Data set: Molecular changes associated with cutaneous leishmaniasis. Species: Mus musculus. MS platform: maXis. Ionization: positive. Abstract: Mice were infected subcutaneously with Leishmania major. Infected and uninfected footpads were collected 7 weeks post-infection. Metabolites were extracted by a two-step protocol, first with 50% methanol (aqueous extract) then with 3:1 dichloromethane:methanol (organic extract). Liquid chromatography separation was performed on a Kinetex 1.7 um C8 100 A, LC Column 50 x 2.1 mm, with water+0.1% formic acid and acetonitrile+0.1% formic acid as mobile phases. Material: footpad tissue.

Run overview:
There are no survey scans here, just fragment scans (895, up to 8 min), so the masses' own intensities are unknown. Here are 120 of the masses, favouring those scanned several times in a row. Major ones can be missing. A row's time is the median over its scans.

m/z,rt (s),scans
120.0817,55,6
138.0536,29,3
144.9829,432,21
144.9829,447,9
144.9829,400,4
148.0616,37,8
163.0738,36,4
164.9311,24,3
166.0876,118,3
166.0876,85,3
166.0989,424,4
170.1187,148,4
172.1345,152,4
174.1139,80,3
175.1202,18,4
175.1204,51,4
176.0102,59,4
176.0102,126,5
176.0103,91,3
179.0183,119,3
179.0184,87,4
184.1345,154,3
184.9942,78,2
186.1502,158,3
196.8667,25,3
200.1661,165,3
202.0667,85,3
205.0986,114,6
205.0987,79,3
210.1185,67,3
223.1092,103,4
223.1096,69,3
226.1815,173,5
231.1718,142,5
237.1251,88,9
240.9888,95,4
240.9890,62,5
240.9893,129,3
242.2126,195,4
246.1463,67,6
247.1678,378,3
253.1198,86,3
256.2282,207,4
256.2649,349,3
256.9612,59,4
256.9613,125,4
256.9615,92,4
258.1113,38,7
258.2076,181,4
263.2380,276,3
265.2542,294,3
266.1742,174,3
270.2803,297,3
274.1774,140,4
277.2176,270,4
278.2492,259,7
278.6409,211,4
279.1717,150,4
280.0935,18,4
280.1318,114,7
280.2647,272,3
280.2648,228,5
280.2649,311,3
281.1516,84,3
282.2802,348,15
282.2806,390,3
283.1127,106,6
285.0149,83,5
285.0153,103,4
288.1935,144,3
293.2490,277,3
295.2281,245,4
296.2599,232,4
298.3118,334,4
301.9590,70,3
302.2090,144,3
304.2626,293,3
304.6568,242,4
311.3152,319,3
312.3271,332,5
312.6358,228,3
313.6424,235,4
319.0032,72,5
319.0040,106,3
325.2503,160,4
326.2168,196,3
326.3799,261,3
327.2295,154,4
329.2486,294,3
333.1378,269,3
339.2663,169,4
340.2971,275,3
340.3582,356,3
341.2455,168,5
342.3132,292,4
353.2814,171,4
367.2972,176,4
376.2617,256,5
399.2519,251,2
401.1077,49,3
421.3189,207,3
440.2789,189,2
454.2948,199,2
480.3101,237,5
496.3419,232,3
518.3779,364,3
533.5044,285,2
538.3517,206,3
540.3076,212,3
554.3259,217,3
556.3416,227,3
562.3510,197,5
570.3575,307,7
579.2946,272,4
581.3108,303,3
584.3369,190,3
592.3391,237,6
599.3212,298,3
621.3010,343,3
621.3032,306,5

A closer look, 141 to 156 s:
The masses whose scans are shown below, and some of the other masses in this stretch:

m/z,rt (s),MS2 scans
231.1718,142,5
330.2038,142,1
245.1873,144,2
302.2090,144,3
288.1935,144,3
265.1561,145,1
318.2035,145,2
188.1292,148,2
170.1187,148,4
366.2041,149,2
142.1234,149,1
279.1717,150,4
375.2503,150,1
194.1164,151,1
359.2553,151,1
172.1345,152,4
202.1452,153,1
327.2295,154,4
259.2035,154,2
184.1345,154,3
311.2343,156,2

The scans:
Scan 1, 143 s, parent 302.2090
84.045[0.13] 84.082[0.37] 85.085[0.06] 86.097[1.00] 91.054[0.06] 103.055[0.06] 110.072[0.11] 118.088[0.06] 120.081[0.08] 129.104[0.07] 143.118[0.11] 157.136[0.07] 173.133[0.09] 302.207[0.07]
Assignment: Ranked ion formulas (unconfirmed): C19H28NO2+, score 0.17. Fragments with one fitting formula: 157.136 C8H17N2O+, 118.088 C5H12NO2+, 86.097 C5H12N+, 84.082 C5H10N+.

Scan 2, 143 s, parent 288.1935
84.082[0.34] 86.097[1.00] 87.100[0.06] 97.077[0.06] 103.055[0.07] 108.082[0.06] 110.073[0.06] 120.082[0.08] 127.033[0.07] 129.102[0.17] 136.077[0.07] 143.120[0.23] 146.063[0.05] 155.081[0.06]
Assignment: Ion formula probably C13H26N3O4+. Likely class: Carboxylic acids and derivatives.
Possible structures for C13H25N3O4 [M+H]+ (probability): 19% Leu-Gly-Val, CC(C)CC(N)C(=O)NCC(=O)NC(C(=O)O)C(C)C; 7% Gly-Ile-Val, CCC(C)C(NC(=O)CN)C(=O)NC(C(=O)O)C(C)C; 6% Gly-Leu-Val, CC(C)CC(NC(=O)CN)C(=O)NC(C(=O)O)C(C)C; 68% not listed
Annotated peaks: 84.082 C5H10N+; 86.097 C5H12N+; 97.077 C5H9N2+ (C8H17NO4 lost); 103.055 C8H7+; 108.082 C7H10N+ (C6H16N2O4 lost); 120.082 C8H10N+; 129.102 C6H13N2O+ (C7H13NO3 lost); 136.077 C8H10NO+; 155.081 C7H11N2O2+ (C6H15NO2 lost)

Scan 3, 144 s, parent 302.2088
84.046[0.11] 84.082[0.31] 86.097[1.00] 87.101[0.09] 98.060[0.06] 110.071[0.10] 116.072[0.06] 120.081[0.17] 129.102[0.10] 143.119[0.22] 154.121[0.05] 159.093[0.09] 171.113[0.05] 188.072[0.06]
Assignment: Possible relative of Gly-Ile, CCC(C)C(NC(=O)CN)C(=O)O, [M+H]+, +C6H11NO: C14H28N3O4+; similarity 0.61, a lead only. Ranked ion formulas (unconfirmed): C14H28N3O4+, score 0.20. Fragments with one fitting formula: 116.072 C5H10NO2+, 86.097 C5H12N+, 84.082 C5H10N+, 84.046 C4H6NO+.

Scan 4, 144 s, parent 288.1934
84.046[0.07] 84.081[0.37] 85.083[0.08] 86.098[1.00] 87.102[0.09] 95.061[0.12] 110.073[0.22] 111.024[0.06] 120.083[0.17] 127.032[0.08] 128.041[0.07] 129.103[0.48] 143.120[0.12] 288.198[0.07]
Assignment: Ranked ion formulas (unconfirmed): C13H26N3O4+, score 0.14. Fragments with one fitting formula: 143.120 C7H15N2O+, 86.098 C5H12N+, 84.081 C5H10N+, 84.046 C4H6NO+.

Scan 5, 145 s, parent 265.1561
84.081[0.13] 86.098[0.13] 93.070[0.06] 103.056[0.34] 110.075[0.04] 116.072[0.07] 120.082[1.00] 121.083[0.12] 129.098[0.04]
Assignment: Ion C14H21N2O3+, likely [M+H]+ of C14H20N2O3; structure open.
Annotated peaks: 84.081 C5H10N+ (C9H11NO3 lost); 86.098 C5H12N+ (C9H9NO3 lost); 93.070 C7H9+ (C7H12N2O3 lost); 103.056 C8H7+ (C6H14N2O3 lost); 116.072 C5H10NO2+ (C9H11NO lost); 120.082 C8H10N+ (C6H11NO3 lost)

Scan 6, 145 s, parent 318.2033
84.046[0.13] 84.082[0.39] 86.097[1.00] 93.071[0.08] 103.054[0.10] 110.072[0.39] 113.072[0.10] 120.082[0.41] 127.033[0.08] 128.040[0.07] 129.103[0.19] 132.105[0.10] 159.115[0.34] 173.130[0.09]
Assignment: Ranked ion formulas (unconfirmed): C14H28N3O5+, score 0.19. Fragments with one fitting formula: 113.072 C5H9N2O+, 93.071 C7H9+, 86.097 C5H12N+, 84.082 C5H10N+, 84.046 C4H6NO+.

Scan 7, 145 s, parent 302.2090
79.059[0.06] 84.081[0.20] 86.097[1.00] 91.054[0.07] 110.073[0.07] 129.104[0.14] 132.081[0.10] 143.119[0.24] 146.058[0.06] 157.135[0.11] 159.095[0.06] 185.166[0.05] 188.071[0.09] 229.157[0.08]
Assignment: Fragments with one fitting formula: 86.097 C5H12N+, 84.081 C5H10N+.

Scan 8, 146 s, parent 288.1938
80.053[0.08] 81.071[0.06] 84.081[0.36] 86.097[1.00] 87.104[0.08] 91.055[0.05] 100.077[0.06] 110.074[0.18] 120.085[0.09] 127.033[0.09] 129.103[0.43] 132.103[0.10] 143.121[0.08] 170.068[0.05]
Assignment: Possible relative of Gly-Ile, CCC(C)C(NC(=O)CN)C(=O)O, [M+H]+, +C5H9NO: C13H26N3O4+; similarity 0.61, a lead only. Fragments with one fitting formula: 86.097 C5H12N+, 84.081 C5H10N+, 81.071 C6H9+.

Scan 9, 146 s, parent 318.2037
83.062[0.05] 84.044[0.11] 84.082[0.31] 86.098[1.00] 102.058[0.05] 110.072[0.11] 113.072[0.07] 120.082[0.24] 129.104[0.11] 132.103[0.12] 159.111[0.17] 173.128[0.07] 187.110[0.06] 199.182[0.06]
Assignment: Ranked ion formulas (unconfirmed): C14H28N3O5+, score 0.09. Fragments with one fitting formula: 113.072 C5H9N2O+, 86.098 C5H12N+, 84.082 C5H10N+, 83.062 C4H7N2+.

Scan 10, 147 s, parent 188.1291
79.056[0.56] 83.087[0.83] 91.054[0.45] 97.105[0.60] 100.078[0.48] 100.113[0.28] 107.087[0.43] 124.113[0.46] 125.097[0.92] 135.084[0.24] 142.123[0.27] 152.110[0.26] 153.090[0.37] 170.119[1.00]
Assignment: Ion C9H18NO3+, likely [M+H]+ of C9H17NO3; structure open. Likely class: Fatty Acyls.
Possible structures for C9H17NO3 [M+H]+ (probability): 52% 9-amino-9-oxononanoic acid, NC(=O)CCCCCCCC(=O)O; 7% 8-amino-7-oxononanoic acid, CC(N)C(=O)CCCCCC(=O)O; 5% 8-amino-2-methyl-8-oxooctanoic acid, CC(CCCCCC(N)=O)C(=O)O; 36% not listed
Annotated peaks: 79.056 C6H7+; 83.087 C6H11+ (C3H7NO3 lost); 91.054 C7H7+; 100.113 C6H14N+ (C3H4O3 lost); 107.087 C8H11+; 124.113 C8H14N+ (CH2O2 + H2O lost); 125.097 C8H13O+ (CH5NO2 lost); 142.123 C8H16NO+ (CH2O2 lost); 153.090 C9H13O2+ (H2O + NH3 lost); 170.119 C9H16NO2+ (H2O lost)

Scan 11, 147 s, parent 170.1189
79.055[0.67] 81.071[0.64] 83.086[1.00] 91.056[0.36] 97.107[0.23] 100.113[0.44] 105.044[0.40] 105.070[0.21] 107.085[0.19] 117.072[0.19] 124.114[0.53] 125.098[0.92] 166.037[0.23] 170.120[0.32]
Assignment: Elutes with scan 10, and the two masses fit one molecule, C9H17NO3, as [M+H]+ there and [M+H-H2O]+ here. That would make the ion C9H16NO2+.
Possible structures for C9H17NO3 [M+H-H2O]+ (probability): 10% 9-amino-9-oxononanoic acid, NC(=O)CCCCCCCC(=O)O; 90% not listed
Annotated peaks: 79.055 C6H7+ (C3H9NO2 lost); 81.071 C6H9+ (C3H7NO2 lost); 83.086 C6H11+ (C3H5NO2 lost); 91.056 C7H7+; 100.113 C6H14N+ (C3H2O2 lost); 105.070 C8H9+; 107.085 C8H11+ (CH5NO2 lost); 117.072 C9H9+ (2 H2O + NH3 lost); 124.114 C8H14N+ (CH2O2 lost); 125.098 C8H13O+ (CH3NO lost); 170.120 C9H16NO2+ (precursor)

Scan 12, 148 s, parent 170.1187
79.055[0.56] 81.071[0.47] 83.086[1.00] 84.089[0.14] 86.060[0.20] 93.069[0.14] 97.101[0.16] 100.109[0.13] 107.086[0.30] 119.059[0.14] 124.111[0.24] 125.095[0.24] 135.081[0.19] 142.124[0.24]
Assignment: Comes out with scan 10, and the two masses fit one molecule, C9H17NO3, as [M+H]+ there and [M+H-H2O]+ here. The ion is then C9H16NO2+.
Possible structures for C9H17NO3 [M+H-H2O]+ (probability): 10% 9-amino-9-oxononanoic acid, NC(=O)CCCCCCCC(=O)O; 90% not listed
Annotated peaks: 79.055 C6H7+ (C3H9NO2 lost); 81.071 C6H9+ (C3H7NO2 lost); 83.086 C6H11+ (C3H5NO2 lost); 86.060 C4H8NO+ (C5H8O lost); 93.069 C7H9+ (C2H7NO2 lost); 97.101 C7H13+ (C2H3NO2 lost); 107.086 C8H11+ (CH5NO2 lost); 124.111 C8H14N+ (CH2O2 lost); 125.095 C8H13O+ (CH3NO lost); 135.081 C9H11O+ (H2O + NH3 lost); 142.124 C8H16NO+ (CO lost)

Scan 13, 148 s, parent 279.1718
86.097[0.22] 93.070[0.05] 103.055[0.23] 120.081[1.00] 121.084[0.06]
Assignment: [M+H]+ of C15H22N2O3; a weak lead is 2-[[(2S)-2-amino-3-phenylpropanoyl]amino]hexanoic acid, CCCCC(NC(=O)C(N)Cc1ccccc1)C(=O)O or something close to it. Likely class: Carboxylic acids and derivatives.
Annotated peaks: 86.097 C5H12N+ (C10H11NO3 lost); 93.070 C7H9+ (C8H14N2O3 lost); 103.055 C8H7+ (C7H16N2O3 lost); 120.081 C8H10N+ (C7H13NO3 lost)

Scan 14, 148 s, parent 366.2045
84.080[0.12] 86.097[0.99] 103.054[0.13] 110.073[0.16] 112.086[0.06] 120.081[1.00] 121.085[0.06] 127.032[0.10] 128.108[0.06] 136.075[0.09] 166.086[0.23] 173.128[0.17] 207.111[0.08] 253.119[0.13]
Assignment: Ion C18H28N3O5+, likely [M+H]+ of C18H27N3O5; structure open.
Possible structures for C18H27N3O5 [M+H]+ (probability): 21% Leu-Ser-Phe, CC(C)CC(N)C(=O)NC(CO)C(=O)NC(Cc1ccccc1)C(=O)O; 14% Ser-Leu-Phe, CC(C)CC(NC(=O)C(N)CO)C(=O)NC(Cc1ccccc1)C(=O)O; 4% Ser-Ile-Phe, CCC(C)C(NC(=O)C(N)CO)C(=O)NC(Cc1ccccc1)C(=O)O; 3% Leu-Phe-Ser, CC(C)CC(N)C(=O)NC(Cc1ccccc1)C(=O)NC(CO)C(=O)O; 58% not listed
Annotated peaks: 84.080 C5H10N+; 86.097 C5H12N+; 103.054 C8H7+; 110.073 C5H8N3+; 112.086 C5H10N3+; 120.081 C8H10N+; 128.108 C7H14NO+; 136.075 C8H10NO+; 166.086 C9H12NO2+; 173.128 C8H17N2O2+ (C10H11NO3 lost); 253.119 C12H17N2O4+ (C6H11NO lost)

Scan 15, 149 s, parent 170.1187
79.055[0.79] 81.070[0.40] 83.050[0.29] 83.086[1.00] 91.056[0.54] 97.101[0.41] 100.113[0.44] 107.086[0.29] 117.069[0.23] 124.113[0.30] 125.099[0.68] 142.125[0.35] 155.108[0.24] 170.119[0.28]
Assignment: Appears at about the same time as scan 10, and together they fit one molecule, C9H17NO3, as [M+H]+ there and [M+H-H2O]+ here. So this ion is probably C9H16NO2+.
Possible structures for C9H17NO3 [M+H-H2O]+ (probability): 10% 9-amino-9-oxononanoic acid, NC(=O)CCCCCCCC(=O)O; 90% not listed
Annotated peaks: 79.055 C6H7+ (C3H9NO2 lost); 81.070 C6H9+ (C3H7NO2 lost); 83.050 C5H7O+ (C4H9NO lost); 83.086 C6H11+ (C3H5NO2 lost); 91.056 C7H7+; 97.101 C7H13+ (C2H3NO2 lost); 100.113 C6H14N+ (C3H2O2 lost); 107.086 C8H11+ (CH5NO2 lost); 117.069 C9H9+ (2 H2O + NH3 lost); 124.113 C8H14N+ (CH2O2 lost); 142.125 C8H16NO+ (CO lost); 170.119 C9H16NO2+ (precursor)

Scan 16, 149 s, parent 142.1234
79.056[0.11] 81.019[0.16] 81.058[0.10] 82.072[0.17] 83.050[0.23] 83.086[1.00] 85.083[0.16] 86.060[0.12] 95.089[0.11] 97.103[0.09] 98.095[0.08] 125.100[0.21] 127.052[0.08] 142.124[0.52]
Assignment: Ion C8H16NO+, likely [M+H]+ of C8H15NO; structure open.
Possible structures for C8H15NO [M+H]+ (probability): 13% 3,5-dimethylhex-2-enamide, CC(=CC(N)=O)CC(C)C; 87% not listed
Annotated peaks: 79.056 C6H7+; 83.050 C5H7O+ (C3H9N lost); 83.086 C6H11+ (C2H5NO lost); 86.060 C4H8NO+ (C4H8 lost); 97.103 C7H13+ (CH3NO lost); 98.095 C6H12N+ (C2H4O lost); 142.124 C8H16NO+ (precursor)

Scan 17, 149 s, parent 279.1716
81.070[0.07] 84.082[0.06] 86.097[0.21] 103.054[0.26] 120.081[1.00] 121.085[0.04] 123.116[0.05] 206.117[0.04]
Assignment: [M+H]+ of C15H22N2O3; a weak lead is 2-[[(2S)-2-amino-3-phenylpropanoyl]amino]hexanoic acid, CCCCC(NC(=O)C(N)Cc1ccccc1)C(=O)O or something close to it.
Annotated peaks: 81.070 C6H9+ (C9H14N2O3 lost); 84.082 C5H10N+ (C10H13NO3 lost); 86.097 C5H12N+ (C10H11NO3 lost); 103.054 C8H7+ (C7H16N2O3 lost); 120.081 C8H10N+ (C7H13NO3 lost); 123.116 C9H15+ (C6H8N2O3 lost); 206.117 C12H16NO2+ (C3H7NO lost)

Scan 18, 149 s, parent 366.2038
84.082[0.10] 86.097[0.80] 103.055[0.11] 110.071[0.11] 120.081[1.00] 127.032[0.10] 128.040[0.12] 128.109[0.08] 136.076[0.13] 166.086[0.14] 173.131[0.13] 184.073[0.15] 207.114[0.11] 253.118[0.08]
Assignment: [M+H]+ of C18H27N3O5; a weak lead is Leu-Ser-Phe, CC(C)CC(N)C(=O)NC(CO)C(=O)NC(Cc1ccccc1)C(=O)O or something close to it.
Possible structures for C18H27N3O5 [M+H]+ (probability): 16% Leu-Ser-Phe, CC(C)CC(N)C(=O)NC(CO)C(=O)NC(Cc1ccccc1)C(=O)O; 3% Leu-Phe-Ser, CC(C)CC(N)C(=O)NC(Cc1ccccc1)C(=O)NC(CO)C(=O)O; 81% not listed
Annotated peaks: 84.082 C5H10N+; 86.097 C5H12N+; 103.055 C8H7+; 110.071 C5H8N3+; 120.081 C8H10N+; 128.109 C7H14NO+; 136.076 C8H10NO+; 166.086 C9H12NO2+; 173.131 C13H17+ (C5H11N3O5 lost); 207.114 C11H15N2O2+ (C7H13NO3 lost); 253.118 C12H17N2O4+ (C6H11NO lost)

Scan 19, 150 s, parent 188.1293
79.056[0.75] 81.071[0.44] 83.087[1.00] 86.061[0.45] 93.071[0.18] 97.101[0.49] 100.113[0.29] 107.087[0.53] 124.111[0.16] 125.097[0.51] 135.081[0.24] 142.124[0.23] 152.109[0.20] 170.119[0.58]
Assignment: Ion C9H18NO3+, likely [M+H]+ of C9H17NO3; structure open. Likely class: Fatty Acyls.
Possible structures for C9H17NO3 [M+H]+ (probability): 19% 9-amino-9-oxononanoic acid, NC(=O)CCCCCCCC(=O)O; 81% not listed
Annotated peaks: 79.056 C6H7+; 81.071 C6H9+ (C3H9NO3 lost); 83.087 C6H11+ (C3H7NO3 lost); 86.061 C4H8NO+ (C5H10O2 lost); 93.071 C7H9+; 97.101 C7H13+ (C2H5NO3 lost); 100.113 C6H14N+ (C3H4O3 lost); 107.087 C8H11+; 124.111 C8H14N+ (CH2O2 + H2O lost); 125.097 C8H13O+ (CH5NO2 lost); 135.081 C9H11O+ (2 H2O + NH3 lost); 142.124 C8H16NO+ (CH2O2 lost); 152.109 C9H14NO+ (2 H2O lost); 170.119 C9H16NO2+ (H2O lost)

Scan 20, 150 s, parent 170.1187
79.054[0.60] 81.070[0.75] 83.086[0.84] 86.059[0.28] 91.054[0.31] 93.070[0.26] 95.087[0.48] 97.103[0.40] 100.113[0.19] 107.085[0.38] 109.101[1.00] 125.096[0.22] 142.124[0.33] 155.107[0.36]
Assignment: Appears at about the same time as scan 10, and together they fit one molecule, C9H17NO3, as [M+H]+ there and [M+H-H2O]+ here. The ion is then C9H16NO2+.
Annotated peaks: 79.054 C6H7+ (C3H9NO2 lost); 81.070 C6H9+ (C3H7NO2 lost); 83.086 C6H11+ (C3H5NO2 lost); 86.059 C4H8NO+ (C5H8O lost); 91.054 C7H7+; 93.070 C7H9+ (C2H7NO2 lost); 95.087 C7H11+ (C2H5NO2 lost); 97.103 C7H13+ (C2H3NO2 lost); 100.113 C6H14N+ (C3H2O2 lost); 107.085 C8H11+ (CH5NO2 lost); 109.101 C8H13+ (CH3NO2 lost); 125.096 C8H13O+ (CH3NO lost); 142.124 C8H16NO+ (CO lost)

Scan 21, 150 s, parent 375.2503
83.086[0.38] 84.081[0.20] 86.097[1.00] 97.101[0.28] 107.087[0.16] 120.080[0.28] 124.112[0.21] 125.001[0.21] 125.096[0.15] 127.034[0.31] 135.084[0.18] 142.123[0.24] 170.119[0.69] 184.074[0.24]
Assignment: Elutes with scan 10, and together they fit one molecule, C9H17NO3, as [M+H]+ there and [2M+H]+ here. So this ion is probably C18H35N2O6+.
Annotated peaks: 83.086 C6H11+; 84.081 C5H10N+; 86.097 C5H12N+; 97.101 C7H13+; 107.087 C8H11+; 120.080 C8H10N+; 124.112 C8H14N+; 125.096 C8H13O+; 142.123 C8H16NO+; 170.119 C9H16NO2+

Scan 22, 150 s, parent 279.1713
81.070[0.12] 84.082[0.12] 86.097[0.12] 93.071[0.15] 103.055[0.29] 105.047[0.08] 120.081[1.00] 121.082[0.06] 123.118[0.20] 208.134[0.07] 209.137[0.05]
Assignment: [M+H]+ of C15H22N2O3; a weak lead is 2-[[(2S)-2-amino-3-phenylpropanoyl]amino]hexanoic acid, CCCCC(NC(=O)C(N)Cc1ccccc1)C(=O)O or something close to it. Likely class: Carboxylic acids and derivatives.
Annotated peaks: 81.070 C6H9+ (C9H14N2O3 lost); 84.082 C5H10N+ (C10H13NO3 lost); 86.097 C5H12N+ (C10H11NO3 lost); 93.071 C7H9+ (C8H14N2O3 lost); 103.055 C8H7+ (C7H16N2O3 lost); 120.081 C8H10N+ (C7H13NO3 lost); 123.118 C9H15+ (C6H8N2O3 lost); 208.134 C12H18NO2+ (C3H5NO lost)

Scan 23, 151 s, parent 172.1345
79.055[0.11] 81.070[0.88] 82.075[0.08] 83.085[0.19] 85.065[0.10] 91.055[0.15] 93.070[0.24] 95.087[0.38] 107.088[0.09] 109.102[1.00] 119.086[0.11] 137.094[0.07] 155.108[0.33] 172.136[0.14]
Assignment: The ion is C9H18NO2+. This scan alone may not settle the call.
Annotated peaks: 79.055 C6H7+; 81.070 C6H9+ (C3H9NO2 lost); 83.085 C6H11+ (C3H7NO2 lost); 85.065 C5H9O+ (C4H9NO lost); 91.055 C7H7+; 93.070 C7H9+; 95.087 C7H11+ (C2H7NO2 lost); 107.088 C8H11+; 109.102 C8H13+ (CH5NO2 lost); 119.086 C9H11+ (2 H2O + NH3 lost); 155.108 C9H15O2+ (NH3 lost)

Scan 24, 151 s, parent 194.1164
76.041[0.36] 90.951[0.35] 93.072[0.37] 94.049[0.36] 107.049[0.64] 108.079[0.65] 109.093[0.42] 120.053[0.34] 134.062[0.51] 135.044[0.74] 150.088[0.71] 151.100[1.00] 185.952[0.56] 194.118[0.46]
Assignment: Neutral losses: C3H9N to 135.044. Fragments with one fitting formula: 76.041 C2H6NO2+.

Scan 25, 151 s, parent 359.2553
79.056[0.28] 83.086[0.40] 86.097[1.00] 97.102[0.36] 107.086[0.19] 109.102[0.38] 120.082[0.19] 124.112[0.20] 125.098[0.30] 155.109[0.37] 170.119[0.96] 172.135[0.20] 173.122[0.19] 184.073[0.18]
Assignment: The ion is C18H35N2O5+. Another ion of the same compound would help confirm this.
Annotated peaks: 79.056 C6H7+; 83.086 C6H11+; 86.097 C5H12N+; 97.102 C7H13+; 107.086 C8H11+; 109.102 C8H13+; 120.082 C8H10N+; 124.112 C8H14N+; 125.098 C8H13O+; 170.119 C9H16NO2+ (C9H19NO3 lost); 172.135 C9H18NO2+ (C9H17NO3 lost)

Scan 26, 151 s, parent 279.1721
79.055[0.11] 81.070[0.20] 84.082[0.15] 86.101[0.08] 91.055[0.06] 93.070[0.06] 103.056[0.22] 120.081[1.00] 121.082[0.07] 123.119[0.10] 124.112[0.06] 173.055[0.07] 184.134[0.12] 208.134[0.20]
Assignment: Ion C15H23N2O3+, likely [M+H]+ of C15H22N2O3; structure open. Likely class: Carboxylic acids and derivatives.
Possible structures for C15H22N2O3 [M+H]+ (probability): 10% H-Phe-Leu-OH, CC(C)CC(NC(=O)C(N)Cc1ccccc1)C(=O)O; 3% Phenylalanylisoleucine, CCC(C)C(NC(=O)C(N)Cc1ccccc1)C(=O)O; 87% not listed
Annotated peaks: 79.055 C6H7+; 81.070 C6H9+ (C9H14N2O3 lost); 84.082 C5H10N+ (C10H13NO3 lost); 91.055 C7H7+ (C8H16N2O3 lost); 93.070 C7H9+ (C8H14N2O3 lost); 103.056 C8H7+ (C7H16N2O3 lost); 120.081 C8H10N+ (C7H13NO3 lost); 123.119 C9H15+ (C6H8N2O3 lost); 124.112 C8H14N+ (C7H9NO3 lost); 184.134 C10H18NO2+ (C5H5NO lost); 208.134 C12H18NO2+ (C3H5NO lost)

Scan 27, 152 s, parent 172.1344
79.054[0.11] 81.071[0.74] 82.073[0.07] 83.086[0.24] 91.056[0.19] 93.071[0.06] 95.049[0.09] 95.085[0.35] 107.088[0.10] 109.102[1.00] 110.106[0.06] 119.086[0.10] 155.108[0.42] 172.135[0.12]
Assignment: Ion C9H18NO2+, likely [M+NH4]+ of C9H14O2; structure open. This scan alone may not settle the call.
Annotated peaks: 79.054 C6H7+; 81.071 C6H9+ (C3H9NO2 lost); 83.086 C6H11+ (C3H7NO2 lost); 91.056 C7H7+; 93.071 C7H9+; 95.049 C6H7O+; 95.085 C7H11+ (C2H7NO2 lost); 107.088 C8H11+; 109.102 C8H13+ (CH5NO2 lost); 119.086 C9H11+ (2 H2O + NH3 lost); 155.108 C9H15O2+ (NH3 lost); 172.135 C9H18NO2+ (precursor)

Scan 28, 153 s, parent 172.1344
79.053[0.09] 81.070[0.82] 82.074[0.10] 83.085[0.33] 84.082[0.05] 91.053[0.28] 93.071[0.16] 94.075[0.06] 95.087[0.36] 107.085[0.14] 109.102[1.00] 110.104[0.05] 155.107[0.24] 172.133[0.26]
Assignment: The ion is C9H18NO2+. This scan alone may not settle the call.
Annotated peaks: 79.053 C6H7+; 81.070 C6H9+ (C3H9NO2 lost); 83.085 C6H11+ (C3H7NO2 lost); 91.053 C7H7+; 93.071 C7H9+; 95.087 C7H11+ (C2H7NO2 lost); 107.085 C8H11+; 109.102 C8H13+ (CH5NO2 lost); 155.107 C9H15O2+ (NH3 lost); 172.133 C9H18NO2+ (precursor)

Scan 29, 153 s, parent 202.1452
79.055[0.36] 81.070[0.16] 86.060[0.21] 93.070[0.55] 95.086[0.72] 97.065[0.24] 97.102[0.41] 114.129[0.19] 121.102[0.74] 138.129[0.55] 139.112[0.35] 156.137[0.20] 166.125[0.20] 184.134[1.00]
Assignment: Ion C10H20NO3+, likely [M+H]+ of C10H19NO3; structure open. Likely class: Fatty Acyls. This scan alone may not settle the call.
Possible structures for C10H19NO3 [M+H]+ (probability): 36% 10-amino-10-oxodecanoic acid, NC(=O)CCCCCCCCC(=O)O; 64% not listed
Annotated peaks: 79.055 C6H7+; 81.070 C6H9+ (C4H11NO3 lost); 86.060 C4H8NO+ (C6H12O2 lost); 93.070 C7H9+; 95.086 C7H11+ (C3H9NO3 lost); 97.065 C6H9O+ (C4H11NO2 lost); 97.102 C7H13+ (C3H7NO3 lost); 114.129 C7H16N+ (C3H4O3 lost); 121.102 C9H13+; 138.129 C9H16N+ (CH2O2 + H2O lost); 139.112 C9H15O+ (CH5NO2 lost); 156.137 C9H18NO+ (CH2O2 lost); 166.125 C10H16NO+ (2 H2O lost); 184.134 C10H18NO2+ (H2O lost)

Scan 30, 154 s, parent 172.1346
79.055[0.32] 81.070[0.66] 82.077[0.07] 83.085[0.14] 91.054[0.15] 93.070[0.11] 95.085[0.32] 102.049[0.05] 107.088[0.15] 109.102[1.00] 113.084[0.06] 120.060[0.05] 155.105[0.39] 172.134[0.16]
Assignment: Ion C9H18NO2+, likely [M+NH4]+ of C9H14O2; structure open. This scan alone may not settle the call.
Annotated peaks: 79.055 C6H7+; 81.070 C6H9+ (C3H9NO2 lost); 83.085 C6H11+ (C3H7NO2 lost); 91.054 C7H7+; 93.070 C7H9+; 95.085 C7H11+ (C2H7NO2 lost); 109.102 C8H13+ (CH5NO2 lost); 155.105 C9H15O2+ (NH3 lost); 172.134 C9H18NO2+ (precursor)

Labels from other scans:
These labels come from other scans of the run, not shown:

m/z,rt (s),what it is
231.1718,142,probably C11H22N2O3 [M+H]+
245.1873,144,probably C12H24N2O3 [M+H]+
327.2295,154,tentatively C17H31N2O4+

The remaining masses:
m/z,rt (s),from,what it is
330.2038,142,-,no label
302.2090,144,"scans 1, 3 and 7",no label
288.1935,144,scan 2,tentatively C13H26N3O4+
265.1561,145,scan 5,probably C14H20N2O3 [M+H]+
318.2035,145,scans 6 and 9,no label
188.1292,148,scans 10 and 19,probably C9H17NO3 [M+H]+
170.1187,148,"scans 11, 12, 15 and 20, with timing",probably [M+H-H2O]+ of the molecule that gives 188.1292 (C9H17NO3)
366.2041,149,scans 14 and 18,"tentatively Leu-Ser-Phe or an isomer, C18H27N3O5 [M+H]+"
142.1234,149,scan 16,probably C8H15NO [M+H]+
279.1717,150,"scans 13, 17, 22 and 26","tentatively 2-[[(2S)-2-amino-3-phenylpropanoyl]amino]hexanoic acid or an isomer, C15H22N2O3 [M+H]+"
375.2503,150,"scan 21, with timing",probably [2M+H]+ of the molecule that gives 188.1292 (C9H17NO3)
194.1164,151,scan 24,no label
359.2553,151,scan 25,probably C18H35N2O5+
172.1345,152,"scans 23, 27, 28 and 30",probably C9H14O2 [M+NH4]+
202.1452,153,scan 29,probably C10H19NO3 [M+H]+
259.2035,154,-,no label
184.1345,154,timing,probably [M+H-H2O]+ of the molecule that gives 202.1452 (C10H19NO3)
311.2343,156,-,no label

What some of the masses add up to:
- At 148 s, 3 masses probably come from one molecule, C9H17NO3: 188.1292 [M+H]+, 170.1187 [M+H-H2O]+ and 375.2503 [2M+H]+.
- At 153 s, 2 masses probably come from one molecule, C10H19NO3: 202.1452 [M+H]+ and 184.1345 [M+H-H2O]+.